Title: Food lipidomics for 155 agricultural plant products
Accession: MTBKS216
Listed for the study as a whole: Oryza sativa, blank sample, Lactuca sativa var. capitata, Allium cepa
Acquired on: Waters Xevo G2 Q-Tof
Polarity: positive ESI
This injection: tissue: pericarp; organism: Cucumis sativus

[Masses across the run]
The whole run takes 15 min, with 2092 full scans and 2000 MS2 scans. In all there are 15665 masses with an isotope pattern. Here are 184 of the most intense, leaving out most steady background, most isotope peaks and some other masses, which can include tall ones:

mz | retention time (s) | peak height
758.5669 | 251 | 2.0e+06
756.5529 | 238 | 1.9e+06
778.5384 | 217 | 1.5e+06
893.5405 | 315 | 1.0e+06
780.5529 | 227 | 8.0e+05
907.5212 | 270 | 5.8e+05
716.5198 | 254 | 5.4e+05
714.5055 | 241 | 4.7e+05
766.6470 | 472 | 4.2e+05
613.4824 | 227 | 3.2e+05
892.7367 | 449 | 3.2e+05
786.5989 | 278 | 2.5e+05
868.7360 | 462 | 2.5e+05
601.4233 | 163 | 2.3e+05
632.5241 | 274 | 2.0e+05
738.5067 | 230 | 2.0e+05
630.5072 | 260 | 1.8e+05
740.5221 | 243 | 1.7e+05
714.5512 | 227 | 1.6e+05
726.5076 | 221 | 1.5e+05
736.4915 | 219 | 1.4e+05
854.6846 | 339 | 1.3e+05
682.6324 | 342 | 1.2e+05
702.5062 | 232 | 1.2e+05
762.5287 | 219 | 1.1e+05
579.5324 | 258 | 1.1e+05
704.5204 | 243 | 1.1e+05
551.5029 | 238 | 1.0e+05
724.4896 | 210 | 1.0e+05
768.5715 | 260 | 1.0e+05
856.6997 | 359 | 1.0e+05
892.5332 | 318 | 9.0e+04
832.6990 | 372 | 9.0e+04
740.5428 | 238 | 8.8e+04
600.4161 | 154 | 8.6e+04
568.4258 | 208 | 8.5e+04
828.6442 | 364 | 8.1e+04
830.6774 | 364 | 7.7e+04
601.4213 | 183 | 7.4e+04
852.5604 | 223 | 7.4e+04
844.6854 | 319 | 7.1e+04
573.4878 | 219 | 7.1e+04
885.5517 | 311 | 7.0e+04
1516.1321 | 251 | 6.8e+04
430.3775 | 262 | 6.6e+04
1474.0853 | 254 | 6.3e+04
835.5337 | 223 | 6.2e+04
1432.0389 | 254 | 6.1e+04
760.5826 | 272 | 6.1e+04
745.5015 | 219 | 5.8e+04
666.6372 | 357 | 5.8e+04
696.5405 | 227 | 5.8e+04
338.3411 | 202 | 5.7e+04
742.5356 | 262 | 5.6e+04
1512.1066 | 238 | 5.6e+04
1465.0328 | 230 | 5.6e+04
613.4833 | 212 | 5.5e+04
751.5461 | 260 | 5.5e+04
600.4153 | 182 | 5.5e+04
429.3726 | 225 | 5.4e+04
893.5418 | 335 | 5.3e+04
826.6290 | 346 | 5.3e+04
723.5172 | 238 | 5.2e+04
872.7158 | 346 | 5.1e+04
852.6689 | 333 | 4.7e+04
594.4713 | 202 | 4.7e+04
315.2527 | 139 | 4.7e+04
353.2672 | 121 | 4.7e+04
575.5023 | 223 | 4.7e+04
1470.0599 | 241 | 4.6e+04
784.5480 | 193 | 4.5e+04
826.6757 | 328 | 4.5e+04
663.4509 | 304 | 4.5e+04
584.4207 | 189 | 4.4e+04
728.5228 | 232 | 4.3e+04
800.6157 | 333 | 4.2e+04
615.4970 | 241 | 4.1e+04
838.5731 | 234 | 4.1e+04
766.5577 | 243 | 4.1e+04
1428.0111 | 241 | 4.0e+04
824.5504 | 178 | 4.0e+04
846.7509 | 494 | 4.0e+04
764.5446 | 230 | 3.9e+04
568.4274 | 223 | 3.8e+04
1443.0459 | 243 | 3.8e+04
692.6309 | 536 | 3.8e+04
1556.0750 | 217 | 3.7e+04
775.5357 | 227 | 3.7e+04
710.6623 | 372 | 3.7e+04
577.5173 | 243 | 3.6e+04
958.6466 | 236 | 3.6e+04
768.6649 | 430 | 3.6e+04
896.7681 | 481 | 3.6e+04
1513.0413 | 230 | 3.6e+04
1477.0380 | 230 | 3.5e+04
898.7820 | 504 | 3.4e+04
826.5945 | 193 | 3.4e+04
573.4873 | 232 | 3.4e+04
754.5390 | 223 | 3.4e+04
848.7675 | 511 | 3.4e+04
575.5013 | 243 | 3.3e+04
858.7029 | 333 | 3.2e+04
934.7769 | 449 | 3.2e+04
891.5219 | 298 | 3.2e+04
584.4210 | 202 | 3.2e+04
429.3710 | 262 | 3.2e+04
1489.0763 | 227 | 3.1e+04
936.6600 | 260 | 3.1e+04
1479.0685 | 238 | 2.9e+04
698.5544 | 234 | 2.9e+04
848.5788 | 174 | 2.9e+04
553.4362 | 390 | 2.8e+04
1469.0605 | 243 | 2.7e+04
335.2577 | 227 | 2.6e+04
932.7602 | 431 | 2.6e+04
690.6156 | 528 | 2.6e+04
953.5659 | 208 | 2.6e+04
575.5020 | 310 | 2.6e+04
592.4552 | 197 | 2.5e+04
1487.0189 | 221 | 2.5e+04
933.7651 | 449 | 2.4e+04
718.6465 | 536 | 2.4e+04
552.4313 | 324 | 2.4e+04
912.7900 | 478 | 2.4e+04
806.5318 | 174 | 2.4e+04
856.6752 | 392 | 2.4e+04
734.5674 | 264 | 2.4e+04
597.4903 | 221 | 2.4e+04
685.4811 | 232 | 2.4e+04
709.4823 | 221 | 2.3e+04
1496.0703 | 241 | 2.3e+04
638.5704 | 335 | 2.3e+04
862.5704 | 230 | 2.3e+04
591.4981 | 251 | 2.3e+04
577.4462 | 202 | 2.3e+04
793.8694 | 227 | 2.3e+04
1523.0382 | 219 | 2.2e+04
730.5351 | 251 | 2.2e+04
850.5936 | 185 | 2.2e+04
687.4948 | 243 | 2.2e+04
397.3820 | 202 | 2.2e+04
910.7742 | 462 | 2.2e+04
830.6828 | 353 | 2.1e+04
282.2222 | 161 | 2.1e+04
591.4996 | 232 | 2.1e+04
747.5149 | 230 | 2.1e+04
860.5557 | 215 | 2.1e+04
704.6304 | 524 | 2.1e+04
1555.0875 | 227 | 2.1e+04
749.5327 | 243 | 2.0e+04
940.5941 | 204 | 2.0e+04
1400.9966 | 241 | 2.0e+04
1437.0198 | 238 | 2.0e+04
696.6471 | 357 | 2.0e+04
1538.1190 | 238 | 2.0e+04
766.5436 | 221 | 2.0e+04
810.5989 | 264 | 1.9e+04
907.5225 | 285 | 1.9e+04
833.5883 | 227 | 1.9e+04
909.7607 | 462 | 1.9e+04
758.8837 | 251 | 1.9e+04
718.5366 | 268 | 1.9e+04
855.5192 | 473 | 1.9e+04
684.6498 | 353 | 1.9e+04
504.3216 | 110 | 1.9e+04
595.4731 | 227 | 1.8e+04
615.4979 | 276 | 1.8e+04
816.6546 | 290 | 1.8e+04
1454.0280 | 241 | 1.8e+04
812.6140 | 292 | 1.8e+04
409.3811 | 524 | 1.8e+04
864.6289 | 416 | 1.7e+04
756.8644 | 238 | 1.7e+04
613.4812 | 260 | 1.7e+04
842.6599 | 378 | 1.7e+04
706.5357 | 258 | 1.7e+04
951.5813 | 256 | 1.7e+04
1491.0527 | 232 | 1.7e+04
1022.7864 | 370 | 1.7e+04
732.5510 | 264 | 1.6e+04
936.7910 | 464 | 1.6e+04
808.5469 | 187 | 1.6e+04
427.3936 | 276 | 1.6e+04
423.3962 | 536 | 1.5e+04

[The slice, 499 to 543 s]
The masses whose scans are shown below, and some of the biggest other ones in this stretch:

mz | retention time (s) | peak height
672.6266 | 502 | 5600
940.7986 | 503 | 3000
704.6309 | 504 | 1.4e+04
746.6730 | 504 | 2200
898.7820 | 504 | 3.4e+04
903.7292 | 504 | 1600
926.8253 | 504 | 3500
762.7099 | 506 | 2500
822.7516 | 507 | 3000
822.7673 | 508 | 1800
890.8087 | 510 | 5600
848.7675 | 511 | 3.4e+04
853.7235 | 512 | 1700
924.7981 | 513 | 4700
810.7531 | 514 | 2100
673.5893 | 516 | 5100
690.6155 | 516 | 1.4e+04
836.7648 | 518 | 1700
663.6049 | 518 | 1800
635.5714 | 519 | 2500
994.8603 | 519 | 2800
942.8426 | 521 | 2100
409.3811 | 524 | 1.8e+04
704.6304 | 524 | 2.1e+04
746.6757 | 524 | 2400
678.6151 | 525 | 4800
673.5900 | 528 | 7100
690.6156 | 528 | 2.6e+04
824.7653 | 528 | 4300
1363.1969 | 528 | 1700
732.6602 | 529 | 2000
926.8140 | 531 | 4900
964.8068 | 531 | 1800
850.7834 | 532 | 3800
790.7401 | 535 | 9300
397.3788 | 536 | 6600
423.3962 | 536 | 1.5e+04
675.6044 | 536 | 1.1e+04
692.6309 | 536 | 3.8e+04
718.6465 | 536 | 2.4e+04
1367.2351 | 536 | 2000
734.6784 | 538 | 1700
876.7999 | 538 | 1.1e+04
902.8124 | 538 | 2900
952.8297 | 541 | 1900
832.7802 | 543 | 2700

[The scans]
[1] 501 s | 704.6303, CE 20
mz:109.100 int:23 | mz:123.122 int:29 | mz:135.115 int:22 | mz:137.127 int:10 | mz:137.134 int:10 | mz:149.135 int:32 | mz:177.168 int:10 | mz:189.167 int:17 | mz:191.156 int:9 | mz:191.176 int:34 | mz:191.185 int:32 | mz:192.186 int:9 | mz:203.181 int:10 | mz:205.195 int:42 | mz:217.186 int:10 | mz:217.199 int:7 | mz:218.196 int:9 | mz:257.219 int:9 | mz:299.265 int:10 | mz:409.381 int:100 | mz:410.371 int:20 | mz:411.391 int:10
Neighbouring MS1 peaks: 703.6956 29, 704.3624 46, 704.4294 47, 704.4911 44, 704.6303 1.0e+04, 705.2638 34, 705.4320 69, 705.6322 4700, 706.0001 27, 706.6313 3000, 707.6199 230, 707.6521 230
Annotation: Composition C48H82NO2+; not identified further. This scan alone may not settle the call. Much of the strong signal is not assigned to this ion.

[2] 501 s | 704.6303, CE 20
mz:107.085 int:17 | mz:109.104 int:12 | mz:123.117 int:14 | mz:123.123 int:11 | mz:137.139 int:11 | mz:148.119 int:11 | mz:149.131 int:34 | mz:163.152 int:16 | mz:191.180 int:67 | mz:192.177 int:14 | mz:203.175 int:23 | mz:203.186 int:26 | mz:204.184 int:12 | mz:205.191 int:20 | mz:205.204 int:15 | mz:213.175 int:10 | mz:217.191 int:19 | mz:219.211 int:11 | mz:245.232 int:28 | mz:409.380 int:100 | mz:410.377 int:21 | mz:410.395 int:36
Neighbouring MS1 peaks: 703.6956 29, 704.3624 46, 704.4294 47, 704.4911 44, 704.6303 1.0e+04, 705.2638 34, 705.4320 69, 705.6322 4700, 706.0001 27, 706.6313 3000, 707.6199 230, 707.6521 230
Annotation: Composition C48H82NO2+; not identified further. This scan alone may not settle the call. (p = 0.91).
Peak formulas, by exact mass: 107.085 = C8H11+; 123.117 = C9H15+; 149.131 = C11H17+; 191.180 = C14H23+; 219.211 = C16H27+; 409.380 = C30H49+; 410.377 = C29H48N+; 410.395 = C26H52NO2+

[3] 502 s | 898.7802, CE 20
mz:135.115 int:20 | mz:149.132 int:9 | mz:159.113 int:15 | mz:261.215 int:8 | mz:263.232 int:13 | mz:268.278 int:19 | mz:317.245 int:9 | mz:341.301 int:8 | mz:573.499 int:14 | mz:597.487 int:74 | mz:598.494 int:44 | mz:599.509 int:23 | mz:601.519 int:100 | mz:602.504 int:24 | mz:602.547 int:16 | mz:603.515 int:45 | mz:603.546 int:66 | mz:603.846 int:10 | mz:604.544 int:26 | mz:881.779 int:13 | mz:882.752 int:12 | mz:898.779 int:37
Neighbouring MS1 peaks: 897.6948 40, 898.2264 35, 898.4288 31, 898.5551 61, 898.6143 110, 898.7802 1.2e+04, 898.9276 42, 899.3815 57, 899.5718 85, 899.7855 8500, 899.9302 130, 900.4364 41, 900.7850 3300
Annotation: Best ion formula, uncertain: C57H104NO6+. (p = 0.84). Class: Glycerolipids.
Peak formulas, by exact mass: 135.115 = C10H15+; 149.132 = C11H17+; 317.245 = C21H33O2+; 597.487 = C39H65O4+; 599.509 = C39H67O4+; 601.519 = C39H69O4+; 602.547 = C39H72NO3+; 882.752 = C56H100NO6+ loss of CH4; 898.779 = C57H104NO6+ (precursor)

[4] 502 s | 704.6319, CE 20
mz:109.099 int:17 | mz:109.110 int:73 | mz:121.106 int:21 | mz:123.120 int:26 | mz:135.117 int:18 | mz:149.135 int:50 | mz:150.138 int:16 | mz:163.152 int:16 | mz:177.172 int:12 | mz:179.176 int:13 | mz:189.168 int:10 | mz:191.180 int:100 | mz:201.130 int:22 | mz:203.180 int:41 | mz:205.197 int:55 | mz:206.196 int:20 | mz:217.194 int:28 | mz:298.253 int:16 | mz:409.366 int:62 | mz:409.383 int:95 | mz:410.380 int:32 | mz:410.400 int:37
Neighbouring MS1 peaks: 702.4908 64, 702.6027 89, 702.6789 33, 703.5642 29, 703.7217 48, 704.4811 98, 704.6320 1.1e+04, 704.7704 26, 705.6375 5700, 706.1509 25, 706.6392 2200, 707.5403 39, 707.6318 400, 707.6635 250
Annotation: Best ion formula, uncertain: C48H82NO2+. This scan alone may not settle the call. (p = 0.79).
Peak formulas, by exact mass: 135.117 = C10H15+; 191.180 = C14H23+; 203.180 = C15H23+; 205.197 = C15H25+; 217.194 = C16H25+; 298.253 = C21H32N+; 409.383 = C30H49+; 410.380 = C29H48N+; 410.400 = C26H52NO2+

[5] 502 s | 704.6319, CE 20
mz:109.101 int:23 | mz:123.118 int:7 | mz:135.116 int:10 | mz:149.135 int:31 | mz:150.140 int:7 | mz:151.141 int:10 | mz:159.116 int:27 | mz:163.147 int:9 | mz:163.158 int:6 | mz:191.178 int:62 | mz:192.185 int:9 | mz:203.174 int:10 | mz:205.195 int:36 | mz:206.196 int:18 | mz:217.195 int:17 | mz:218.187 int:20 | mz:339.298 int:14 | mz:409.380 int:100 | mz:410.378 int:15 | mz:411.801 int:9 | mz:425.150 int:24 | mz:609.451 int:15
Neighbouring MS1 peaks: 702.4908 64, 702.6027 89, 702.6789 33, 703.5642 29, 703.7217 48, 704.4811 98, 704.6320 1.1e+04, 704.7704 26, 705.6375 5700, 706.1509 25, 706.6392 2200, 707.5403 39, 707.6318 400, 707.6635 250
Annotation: Best ion formula, uncertain: C48H82NO2+. (p = 0.59).
Peak formulas, by exact mass: 109.101 = C8H13+; 123.118 = C9H15+; 135.116 = C10H15+; 159.116 = C12H15+; 163.147 = C12H19+; 191.178 = C14H23+; 205.195 = C15H25+; 217.195 = C16H25+; 409.380 = C30H49+; 410.378 = C29H48N+

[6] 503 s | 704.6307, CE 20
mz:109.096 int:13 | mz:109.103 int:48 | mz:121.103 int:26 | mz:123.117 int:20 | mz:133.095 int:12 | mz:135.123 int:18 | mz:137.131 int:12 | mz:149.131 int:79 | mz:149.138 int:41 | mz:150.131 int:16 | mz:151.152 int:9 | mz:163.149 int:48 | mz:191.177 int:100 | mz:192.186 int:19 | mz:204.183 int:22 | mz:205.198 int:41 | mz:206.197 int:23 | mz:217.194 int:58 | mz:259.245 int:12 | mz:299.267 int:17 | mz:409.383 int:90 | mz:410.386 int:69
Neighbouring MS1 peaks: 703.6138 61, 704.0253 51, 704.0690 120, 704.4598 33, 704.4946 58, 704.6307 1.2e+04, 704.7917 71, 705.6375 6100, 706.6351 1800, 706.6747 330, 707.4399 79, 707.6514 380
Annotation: Best ion formula, uncertain: C48H82NO2+. This scan alone may not settle the call. (p = 0.79).
Peak formulas, by exact mass: 109.103 = C8H13+; 123.117 = C9H15+; 163.149 = C12H19+; 191.177 = C14H23+; 217.194 = C16H25+; 409.383 = C30H49+

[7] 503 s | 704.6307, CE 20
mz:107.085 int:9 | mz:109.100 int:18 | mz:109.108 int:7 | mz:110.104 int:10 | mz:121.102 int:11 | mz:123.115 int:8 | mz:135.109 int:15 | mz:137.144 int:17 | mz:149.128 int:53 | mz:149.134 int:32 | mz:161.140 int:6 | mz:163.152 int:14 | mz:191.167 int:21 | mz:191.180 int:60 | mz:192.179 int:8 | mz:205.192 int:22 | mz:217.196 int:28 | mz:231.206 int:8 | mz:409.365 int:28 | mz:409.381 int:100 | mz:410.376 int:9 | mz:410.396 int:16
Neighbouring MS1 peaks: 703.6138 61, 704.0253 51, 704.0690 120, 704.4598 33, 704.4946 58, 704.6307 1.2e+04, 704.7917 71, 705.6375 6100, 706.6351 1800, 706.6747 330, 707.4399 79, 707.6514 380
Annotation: Best ion formula, uncertain: C48H82NO2+. This scan alone may not settle the call. (p = 0.79).
Peak formulas, by exact mass: 107.085 = C8H11+; 109.100 = C8H13+; 121.102 = C9H13+; 149.134 = C11H17+; 191.180 = C14H23+; 217.196 = C16H25+; 409.381 = C30H49+; 410.376 = C29H48N+; 410.396 = C26H52NO2+

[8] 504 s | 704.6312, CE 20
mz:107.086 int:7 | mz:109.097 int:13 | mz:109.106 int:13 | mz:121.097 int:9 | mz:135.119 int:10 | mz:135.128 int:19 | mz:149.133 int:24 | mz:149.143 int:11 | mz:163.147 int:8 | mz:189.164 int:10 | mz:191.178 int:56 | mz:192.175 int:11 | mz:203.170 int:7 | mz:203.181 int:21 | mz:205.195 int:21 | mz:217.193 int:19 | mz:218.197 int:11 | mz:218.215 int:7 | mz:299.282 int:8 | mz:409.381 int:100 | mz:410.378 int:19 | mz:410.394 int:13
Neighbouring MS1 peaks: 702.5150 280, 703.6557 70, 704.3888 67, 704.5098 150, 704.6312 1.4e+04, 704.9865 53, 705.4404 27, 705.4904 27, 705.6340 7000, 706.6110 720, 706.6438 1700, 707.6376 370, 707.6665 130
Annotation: Best ion formula, uncertain: C48H82NO2+. (p = 0.59).
Peak formulas, by exact mass: 107.086 = C8H11+; 149.133 = C11H17+; 163.147 = C12H19+; 189.164 = C14H21+; 191.178 = C14H23+; 192.175 = C13H22N+; 203.181 = C15H23+; 205.195 = C15H25+; 217.193 = C16H25+; 409.381 = C30H49+; 410.378 = C29H48N+

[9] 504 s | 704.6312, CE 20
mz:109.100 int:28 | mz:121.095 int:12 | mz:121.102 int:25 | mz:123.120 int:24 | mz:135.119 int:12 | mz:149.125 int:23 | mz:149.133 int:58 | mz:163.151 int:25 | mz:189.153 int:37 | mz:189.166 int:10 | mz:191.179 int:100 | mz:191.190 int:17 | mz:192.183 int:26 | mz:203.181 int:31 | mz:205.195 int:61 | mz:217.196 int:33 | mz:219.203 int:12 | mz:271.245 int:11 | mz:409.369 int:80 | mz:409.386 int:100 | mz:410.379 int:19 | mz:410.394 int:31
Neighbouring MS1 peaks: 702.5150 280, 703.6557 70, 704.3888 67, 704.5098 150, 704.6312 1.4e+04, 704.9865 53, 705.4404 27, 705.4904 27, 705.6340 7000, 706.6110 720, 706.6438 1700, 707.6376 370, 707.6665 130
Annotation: Best ion formula, uncertain: C48H82NO2+. This scan alone may not settle the call. (p = 0.79).
Peak formulas, by exact mass: 109.100 = C8H13+; 121.102 = C9H13+; 149.133 = C11H17+; 189.166 = C14H21+; 191.179 = C14H23+; 203.181 = C15H23+; 205.195 = C15H25+; 217.196 = C16H25+; 271.245 = C20H31+; 409.386 = C30H49+; 410.379 = C29H48N+

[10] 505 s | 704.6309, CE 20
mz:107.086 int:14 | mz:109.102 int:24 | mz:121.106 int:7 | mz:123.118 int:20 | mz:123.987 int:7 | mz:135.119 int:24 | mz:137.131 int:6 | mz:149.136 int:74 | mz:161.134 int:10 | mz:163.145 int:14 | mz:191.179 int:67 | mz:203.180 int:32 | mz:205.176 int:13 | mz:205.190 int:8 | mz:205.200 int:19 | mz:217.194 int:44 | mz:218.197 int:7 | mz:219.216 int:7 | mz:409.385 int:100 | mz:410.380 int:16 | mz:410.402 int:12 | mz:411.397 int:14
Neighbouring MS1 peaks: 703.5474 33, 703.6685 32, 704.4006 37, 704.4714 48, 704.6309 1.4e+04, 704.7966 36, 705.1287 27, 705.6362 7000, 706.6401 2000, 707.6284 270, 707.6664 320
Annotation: C48H82NO2+; most likely C48H78O2 as [M+NH4]+. No structure assigned. (p = 0.74).
Peak formulas, by exact mass: 107.086 = C8H11+; 109.102 = C8H13+; 123.118 = C9H15+; 137.131 = C10H17+; 161.134 = C12H17+; 191.179 = C14H23+; 203.180 = C15H23+; 217.194 = C16H25+; 409.385 = C30H49+; 410.380 = C29H48N+; 410.402 = C26H52NO2+; 411.397 = C30H51+

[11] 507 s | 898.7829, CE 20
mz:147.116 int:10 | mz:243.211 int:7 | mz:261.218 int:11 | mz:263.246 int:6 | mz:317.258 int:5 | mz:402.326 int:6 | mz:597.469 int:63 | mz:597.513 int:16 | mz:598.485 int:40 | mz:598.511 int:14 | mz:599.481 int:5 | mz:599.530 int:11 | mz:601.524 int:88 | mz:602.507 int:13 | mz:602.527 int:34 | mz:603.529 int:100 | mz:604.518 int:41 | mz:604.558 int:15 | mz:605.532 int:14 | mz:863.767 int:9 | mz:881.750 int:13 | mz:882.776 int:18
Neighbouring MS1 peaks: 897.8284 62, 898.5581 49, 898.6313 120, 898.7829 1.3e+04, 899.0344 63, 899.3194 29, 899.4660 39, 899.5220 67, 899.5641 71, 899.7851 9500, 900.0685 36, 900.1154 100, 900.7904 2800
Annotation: Composition C57H104NO6+; not identified further. (p = 0.95). Class: Glycerolipids. This scan alone may not settle the call.
Peak formulas, by exact mass: 147.116 = C11H15+; 243.211 = C18H27+; 402.326 = C22H44NO5+; 597.513 = C36H69O6+; 598.485 = C38H64NO4+; 599.530 = C36H71O6+; 601.524 = C39H69O4+; 603.529 = C39H71O4+

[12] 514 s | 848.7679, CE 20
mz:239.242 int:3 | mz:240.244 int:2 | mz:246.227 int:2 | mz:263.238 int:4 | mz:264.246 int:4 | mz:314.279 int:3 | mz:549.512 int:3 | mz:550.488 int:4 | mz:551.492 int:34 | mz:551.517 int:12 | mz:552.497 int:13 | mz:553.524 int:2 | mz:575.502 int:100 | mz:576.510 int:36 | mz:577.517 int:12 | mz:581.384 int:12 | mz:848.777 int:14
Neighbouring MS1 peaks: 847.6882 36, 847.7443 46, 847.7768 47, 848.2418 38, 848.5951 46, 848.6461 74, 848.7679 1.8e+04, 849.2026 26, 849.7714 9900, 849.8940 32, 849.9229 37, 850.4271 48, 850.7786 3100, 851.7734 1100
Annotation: Composition C53H102NO6+; not identified further. (p = 0.98). Class: Glycerolipids. This scan alone may not settle the call.
Peak formulas, by exact mass: 263.238 = C18H31O+; 575.502 = C37H67O4+; 577.517 = C37H69O4+; 848.777 = C53H102NO6+ (precursor)

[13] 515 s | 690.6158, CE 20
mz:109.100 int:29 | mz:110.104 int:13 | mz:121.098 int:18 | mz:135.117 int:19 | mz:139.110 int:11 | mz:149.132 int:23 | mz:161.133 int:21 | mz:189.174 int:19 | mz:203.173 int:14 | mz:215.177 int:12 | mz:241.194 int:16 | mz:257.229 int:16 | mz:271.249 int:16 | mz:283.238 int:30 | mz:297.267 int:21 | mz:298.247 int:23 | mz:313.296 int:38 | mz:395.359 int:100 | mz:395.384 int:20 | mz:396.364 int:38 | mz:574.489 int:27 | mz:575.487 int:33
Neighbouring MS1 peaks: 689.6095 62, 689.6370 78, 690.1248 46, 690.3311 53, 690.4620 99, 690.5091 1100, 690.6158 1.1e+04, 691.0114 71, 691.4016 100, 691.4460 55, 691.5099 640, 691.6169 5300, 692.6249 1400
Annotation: Composition C47H80NO2+; not identified further. (p = 0.96). Class: Steroids and steroid derivatives. This scan alone may not settle the call.
Peak formulas, by exact mass: 109.100 = C8H13+; 135.117 = C10H15+; 139.110 = C9H15O+; 149.132 = C11H17+; 161.133 = C12H17+; 241.194 = C18H25+; 395.384 = C26H51O2+; 575.487 = C40H63O2+

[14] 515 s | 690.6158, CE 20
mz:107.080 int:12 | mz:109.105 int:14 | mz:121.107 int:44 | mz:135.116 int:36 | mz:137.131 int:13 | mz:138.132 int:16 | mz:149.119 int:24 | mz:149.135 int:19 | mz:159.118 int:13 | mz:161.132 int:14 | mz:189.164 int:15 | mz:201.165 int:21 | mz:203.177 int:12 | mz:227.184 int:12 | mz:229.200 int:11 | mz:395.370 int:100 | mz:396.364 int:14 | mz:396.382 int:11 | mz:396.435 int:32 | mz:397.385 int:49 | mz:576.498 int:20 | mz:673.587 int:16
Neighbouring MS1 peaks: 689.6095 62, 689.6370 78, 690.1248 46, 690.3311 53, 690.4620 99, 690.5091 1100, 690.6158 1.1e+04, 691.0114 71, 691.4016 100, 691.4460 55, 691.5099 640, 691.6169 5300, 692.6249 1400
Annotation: Best ion formula, uncertain: C47H80NO2+. (p = 0.83). Class: Steroids and steroid derivatives.
Peak formulas, by exact mass: 135.116 = C10H15+; 137.131 = C10H17+; 159.118 = C12H15+; 161.132 = C12H17+; 189.164 = C14H21+; 201.165 = C15H21+; 203.177 = C15H23+; 395.370 = C29H47+; 396.364 = C28H46N+; 396.382 = C25H50NO2+; 397.385 = C29H49+; 673.587 = C47H77O2+ loss of NH3

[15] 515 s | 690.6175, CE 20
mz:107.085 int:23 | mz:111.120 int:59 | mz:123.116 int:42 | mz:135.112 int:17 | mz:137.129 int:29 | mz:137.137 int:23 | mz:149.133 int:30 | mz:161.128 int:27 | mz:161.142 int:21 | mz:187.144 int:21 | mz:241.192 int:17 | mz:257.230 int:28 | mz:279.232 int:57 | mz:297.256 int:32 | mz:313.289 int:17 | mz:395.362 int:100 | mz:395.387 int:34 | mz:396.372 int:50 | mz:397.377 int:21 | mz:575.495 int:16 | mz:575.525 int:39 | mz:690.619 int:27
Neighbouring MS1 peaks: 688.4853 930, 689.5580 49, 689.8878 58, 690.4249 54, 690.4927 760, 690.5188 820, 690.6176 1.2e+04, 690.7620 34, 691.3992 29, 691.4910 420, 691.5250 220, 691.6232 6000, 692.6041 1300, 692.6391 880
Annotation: Best ion formula, uncertain: C47H80NO2+.

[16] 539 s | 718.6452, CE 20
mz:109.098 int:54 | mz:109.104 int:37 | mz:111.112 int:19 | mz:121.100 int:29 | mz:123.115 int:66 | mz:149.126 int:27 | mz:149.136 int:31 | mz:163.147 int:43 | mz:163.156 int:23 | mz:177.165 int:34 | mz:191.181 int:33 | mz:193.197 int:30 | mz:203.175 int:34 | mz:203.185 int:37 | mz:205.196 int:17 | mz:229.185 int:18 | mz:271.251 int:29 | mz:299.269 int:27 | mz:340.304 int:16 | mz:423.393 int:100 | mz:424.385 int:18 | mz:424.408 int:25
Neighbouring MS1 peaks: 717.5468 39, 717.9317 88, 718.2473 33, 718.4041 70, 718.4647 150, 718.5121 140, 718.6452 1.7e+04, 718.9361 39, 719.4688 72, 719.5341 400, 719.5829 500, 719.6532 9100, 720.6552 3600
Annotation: Best ion formula, uncertain: C49H84NO2+. Much of the strong signal is not assigned to this ion.

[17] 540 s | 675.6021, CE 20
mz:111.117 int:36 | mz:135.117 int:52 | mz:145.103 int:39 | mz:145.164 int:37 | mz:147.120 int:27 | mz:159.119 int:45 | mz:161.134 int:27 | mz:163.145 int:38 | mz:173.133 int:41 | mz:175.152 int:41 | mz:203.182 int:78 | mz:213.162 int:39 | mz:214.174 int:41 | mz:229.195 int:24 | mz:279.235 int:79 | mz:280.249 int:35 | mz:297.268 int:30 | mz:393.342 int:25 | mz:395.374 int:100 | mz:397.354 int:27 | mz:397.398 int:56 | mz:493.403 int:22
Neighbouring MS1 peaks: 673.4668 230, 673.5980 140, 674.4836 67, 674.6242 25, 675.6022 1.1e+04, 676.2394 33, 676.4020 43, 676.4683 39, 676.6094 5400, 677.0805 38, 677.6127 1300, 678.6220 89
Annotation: Best ion formula, uncertain: C47H79O2+. This ion alone may not settle the call. Much of the strong signal is not assigned to this ion.

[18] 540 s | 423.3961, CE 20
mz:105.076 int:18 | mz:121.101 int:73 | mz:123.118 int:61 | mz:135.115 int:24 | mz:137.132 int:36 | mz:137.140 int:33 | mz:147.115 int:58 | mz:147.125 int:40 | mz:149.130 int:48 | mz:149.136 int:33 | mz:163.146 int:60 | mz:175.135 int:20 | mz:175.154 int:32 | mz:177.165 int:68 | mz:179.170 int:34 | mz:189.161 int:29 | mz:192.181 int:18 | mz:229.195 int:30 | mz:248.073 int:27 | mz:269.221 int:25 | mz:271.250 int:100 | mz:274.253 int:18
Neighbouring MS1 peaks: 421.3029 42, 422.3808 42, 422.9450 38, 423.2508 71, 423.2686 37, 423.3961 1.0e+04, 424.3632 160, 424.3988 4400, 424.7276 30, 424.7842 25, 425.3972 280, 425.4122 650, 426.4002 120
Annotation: Best ion formula, uncertain: C31H51+. Possibly formed in the source. Much of the strong signal is not assigned to this ion.

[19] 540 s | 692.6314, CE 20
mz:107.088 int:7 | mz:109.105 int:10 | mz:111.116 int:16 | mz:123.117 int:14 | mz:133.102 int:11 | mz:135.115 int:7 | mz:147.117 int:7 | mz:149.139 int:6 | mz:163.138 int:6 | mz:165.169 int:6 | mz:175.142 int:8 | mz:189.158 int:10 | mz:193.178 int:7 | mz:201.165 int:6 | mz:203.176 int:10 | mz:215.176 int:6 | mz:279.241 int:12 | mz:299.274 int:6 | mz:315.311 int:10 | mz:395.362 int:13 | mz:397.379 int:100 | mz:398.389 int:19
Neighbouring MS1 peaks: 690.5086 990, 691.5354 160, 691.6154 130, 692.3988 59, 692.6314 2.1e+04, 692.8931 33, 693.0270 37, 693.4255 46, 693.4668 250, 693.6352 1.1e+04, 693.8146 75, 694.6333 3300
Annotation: [M+NH4]+ of C47H78O2; probably SE 29:1/18:3, CCC=CCC=CCC=CCCCCCCCC(=O)OC1CCC2(C)C(=CCC3C2CCC2(C)C(C(C)CCC(CC)C(C)C)CCC32)C1 or a near isomer. (p = 0.75). Class: Steroids and steroid derivatives.
Peak formulas, by exact mass: 111.116 = C8H15+; 123.117 = C9H15+; 133.102 = C10H13+; 147.117 = C11H15+; 201.165 = C15H21+; 299.274 = C22H35+; 397.379 = C29H49+

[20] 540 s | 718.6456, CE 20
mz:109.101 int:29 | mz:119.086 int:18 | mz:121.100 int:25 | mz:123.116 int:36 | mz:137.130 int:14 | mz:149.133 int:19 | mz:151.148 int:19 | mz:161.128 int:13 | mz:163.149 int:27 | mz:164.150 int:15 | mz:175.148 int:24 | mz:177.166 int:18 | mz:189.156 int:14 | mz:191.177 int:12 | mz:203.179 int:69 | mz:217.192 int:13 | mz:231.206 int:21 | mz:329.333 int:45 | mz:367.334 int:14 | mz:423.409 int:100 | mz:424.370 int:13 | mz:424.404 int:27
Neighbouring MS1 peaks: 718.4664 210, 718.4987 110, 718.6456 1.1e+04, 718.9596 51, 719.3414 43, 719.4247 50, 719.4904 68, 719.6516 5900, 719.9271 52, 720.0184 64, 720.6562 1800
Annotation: Composition C49H84NO2+; not identified further. This scan alone may not settle the call. (p = 0.92).
Peak formulas, by exact mass: 109.101 = C8H13+; 119.086 = C9H11+; 121.100 = C9H13+; 123.116 = C9H15+; 149.133 = C11H17+; 151.148 = C11H19+; 163.149 = C12H19+; 175.148 = C13H19+; 203.179 = C15H23+; 367.334 = C27H43+

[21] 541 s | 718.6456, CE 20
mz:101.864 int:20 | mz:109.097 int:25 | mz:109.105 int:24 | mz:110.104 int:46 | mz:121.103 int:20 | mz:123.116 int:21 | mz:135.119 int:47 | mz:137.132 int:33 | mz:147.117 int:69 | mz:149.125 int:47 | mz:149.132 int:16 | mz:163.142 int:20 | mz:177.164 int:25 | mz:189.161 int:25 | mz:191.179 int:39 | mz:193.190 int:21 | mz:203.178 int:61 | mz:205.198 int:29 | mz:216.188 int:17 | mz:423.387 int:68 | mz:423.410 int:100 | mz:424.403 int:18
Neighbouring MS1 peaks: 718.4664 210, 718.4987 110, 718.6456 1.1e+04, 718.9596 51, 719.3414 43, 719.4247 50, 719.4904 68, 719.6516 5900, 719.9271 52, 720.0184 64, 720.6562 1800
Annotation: Best ion formula, uncertain: C49H84NO2+. This scan alone may not settle the call. (p = 0.86).
Peak formulas, by exact mass: 121.103 = C9H13+; 123.116 = C9H15+; 137.132 = C10H17+; 147.117 = C11H15+; 149.132 = C11H17+; 177.164 = C13H21+; 191.179 = C14H23+; 203.178 = C15H23+

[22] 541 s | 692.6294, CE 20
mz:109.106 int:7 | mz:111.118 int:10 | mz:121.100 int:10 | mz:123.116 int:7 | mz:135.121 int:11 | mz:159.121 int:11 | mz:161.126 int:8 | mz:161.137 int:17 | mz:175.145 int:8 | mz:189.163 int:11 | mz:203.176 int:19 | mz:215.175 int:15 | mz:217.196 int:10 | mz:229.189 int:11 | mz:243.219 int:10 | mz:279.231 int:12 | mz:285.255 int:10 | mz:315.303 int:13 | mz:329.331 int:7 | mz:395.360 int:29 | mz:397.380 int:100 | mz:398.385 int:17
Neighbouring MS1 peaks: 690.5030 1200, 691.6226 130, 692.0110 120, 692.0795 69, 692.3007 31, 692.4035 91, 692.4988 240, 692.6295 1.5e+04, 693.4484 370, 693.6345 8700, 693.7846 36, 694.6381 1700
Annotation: [M+NH4]+ of C47H78O2; probably SE 29:1/18:3, CCC=CCC=CCC=CCCCCCCCC(=O)OC1CCC2(C)C(=CCC3C2CCC2(C)C(C(C)CCC(CC)C(C)C)CCC32)C1 or a near isomer. (p = 0.75). Class: Steroids and steroid derivatives.
Ranked candidates for C47H78O2 [M+NH4]+: 0.17 SE 29:1/18:3, CCC=CCC=CCC=CCCCCCCCC(=O)OC1CCC2(C)C(=CCC3C2CCC2(C)C(C(C)CCC(CC)C(C)C)CCC32)C1; 0.14 CCCCCC=CCC=CCC=CCCCCC(=O)OC1CCC2(C)C(=CCC3C2CCC2(C)C(C(C)CCC(CC)C(C)C)CCC32)C1; 0.11 CCC=CCC=CCC=CCCCCCCCCC(=O)OC1CCC2(C)C(=CCC3C2CCC2(C)C(C(C)CCC(C)C(C)C)CCC32)C1; 0.58 not listed
Peak formulas, by exact mass: 111.118 = C8H15+; 121.100 = C9H13+; 123.116 = C9H15+; 189.163 = C14H21+; 217.196 = C16H25+; 279.231 = C18H31O2+; 285.255 = C21H33+; 315.303 = C23H39+; 397.380 = C29H49+

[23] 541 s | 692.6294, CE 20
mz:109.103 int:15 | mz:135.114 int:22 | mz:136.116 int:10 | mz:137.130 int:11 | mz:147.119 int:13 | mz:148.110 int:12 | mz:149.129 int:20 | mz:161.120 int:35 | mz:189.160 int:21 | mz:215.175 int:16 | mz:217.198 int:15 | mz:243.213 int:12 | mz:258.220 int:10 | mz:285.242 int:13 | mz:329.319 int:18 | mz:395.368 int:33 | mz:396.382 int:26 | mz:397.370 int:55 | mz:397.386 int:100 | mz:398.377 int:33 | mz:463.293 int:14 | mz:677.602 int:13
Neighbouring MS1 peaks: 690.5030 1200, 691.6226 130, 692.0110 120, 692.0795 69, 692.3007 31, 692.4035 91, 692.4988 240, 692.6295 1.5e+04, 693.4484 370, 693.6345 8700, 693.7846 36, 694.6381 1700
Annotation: Best ion formula, uncertain: C47H82NO2+. (p = 0.75). Class: Steroids and steroid derivatives.
Peak formulas, by exact mass: 109.103 = C8H13+; 243.213 = C18H27+; 258.220 = C18H28N+; 329.319 = C24H41+; 395.368 = C29H47+; 396.382 = C25H50NO2+; 397.386 = C29H49+; 398.377 = C28H48N+

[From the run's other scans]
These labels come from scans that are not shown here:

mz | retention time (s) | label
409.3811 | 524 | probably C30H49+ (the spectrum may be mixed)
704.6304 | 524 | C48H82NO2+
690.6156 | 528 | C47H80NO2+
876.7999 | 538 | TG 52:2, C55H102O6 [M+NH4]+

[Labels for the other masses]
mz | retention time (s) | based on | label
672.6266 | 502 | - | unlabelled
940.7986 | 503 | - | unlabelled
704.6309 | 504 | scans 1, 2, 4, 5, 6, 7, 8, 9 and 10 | probably C48H78O2 [M+NH4]+
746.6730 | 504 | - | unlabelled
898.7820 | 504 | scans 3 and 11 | tentatively C57H104NO6+
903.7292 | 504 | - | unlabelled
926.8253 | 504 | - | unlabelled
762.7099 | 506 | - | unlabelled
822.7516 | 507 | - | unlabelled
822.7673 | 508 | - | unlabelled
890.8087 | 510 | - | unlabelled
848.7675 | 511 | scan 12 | probably C53H102NO6+
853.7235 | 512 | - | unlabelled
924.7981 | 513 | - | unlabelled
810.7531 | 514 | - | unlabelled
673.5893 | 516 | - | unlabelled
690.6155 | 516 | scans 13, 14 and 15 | probably C47H80NO2+
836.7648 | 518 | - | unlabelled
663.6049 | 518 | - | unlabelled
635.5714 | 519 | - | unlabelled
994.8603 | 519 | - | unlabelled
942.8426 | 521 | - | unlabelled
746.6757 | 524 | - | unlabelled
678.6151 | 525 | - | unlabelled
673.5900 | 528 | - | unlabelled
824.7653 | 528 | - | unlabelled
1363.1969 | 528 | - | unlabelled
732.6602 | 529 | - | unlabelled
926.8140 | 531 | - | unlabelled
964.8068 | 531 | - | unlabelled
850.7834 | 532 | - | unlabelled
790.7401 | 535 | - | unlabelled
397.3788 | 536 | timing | probably an in-source fragment of the molecule that gives 692.6309 (likely SE 29:1/18:3 or an isomer)
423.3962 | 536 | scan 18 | tentatively C31H51+ (the spectrum may be mixed)
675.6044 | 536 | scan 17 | tentatively C47H79O2+ (the spectrum may be mixed)
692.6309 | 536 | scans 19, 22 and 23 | likely SE 29:1/18:3 or an isomer, C47H78O2 [M+NH4]+
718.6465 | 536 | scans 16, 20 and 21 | tentatively C49H84NO2+ (the spectrum may be mixed)
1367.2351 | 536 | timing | probably [2M+NH4]+ of the molecule that gives 692.6309 (likely SE 29:1/18:3 or an isomer)
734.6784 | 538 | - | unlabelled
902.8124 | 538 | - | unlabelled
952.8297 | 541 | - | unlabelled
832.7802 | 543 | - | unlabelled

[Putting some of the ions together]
- At 536 s, 3 masses probably come from one molecule, likely SE 29:1/18:3 or an isomer (C47H78O2): 692.6309 [M+NH4]+, 1367.2351 [2M+NH4]+ and 397.3788 fragment.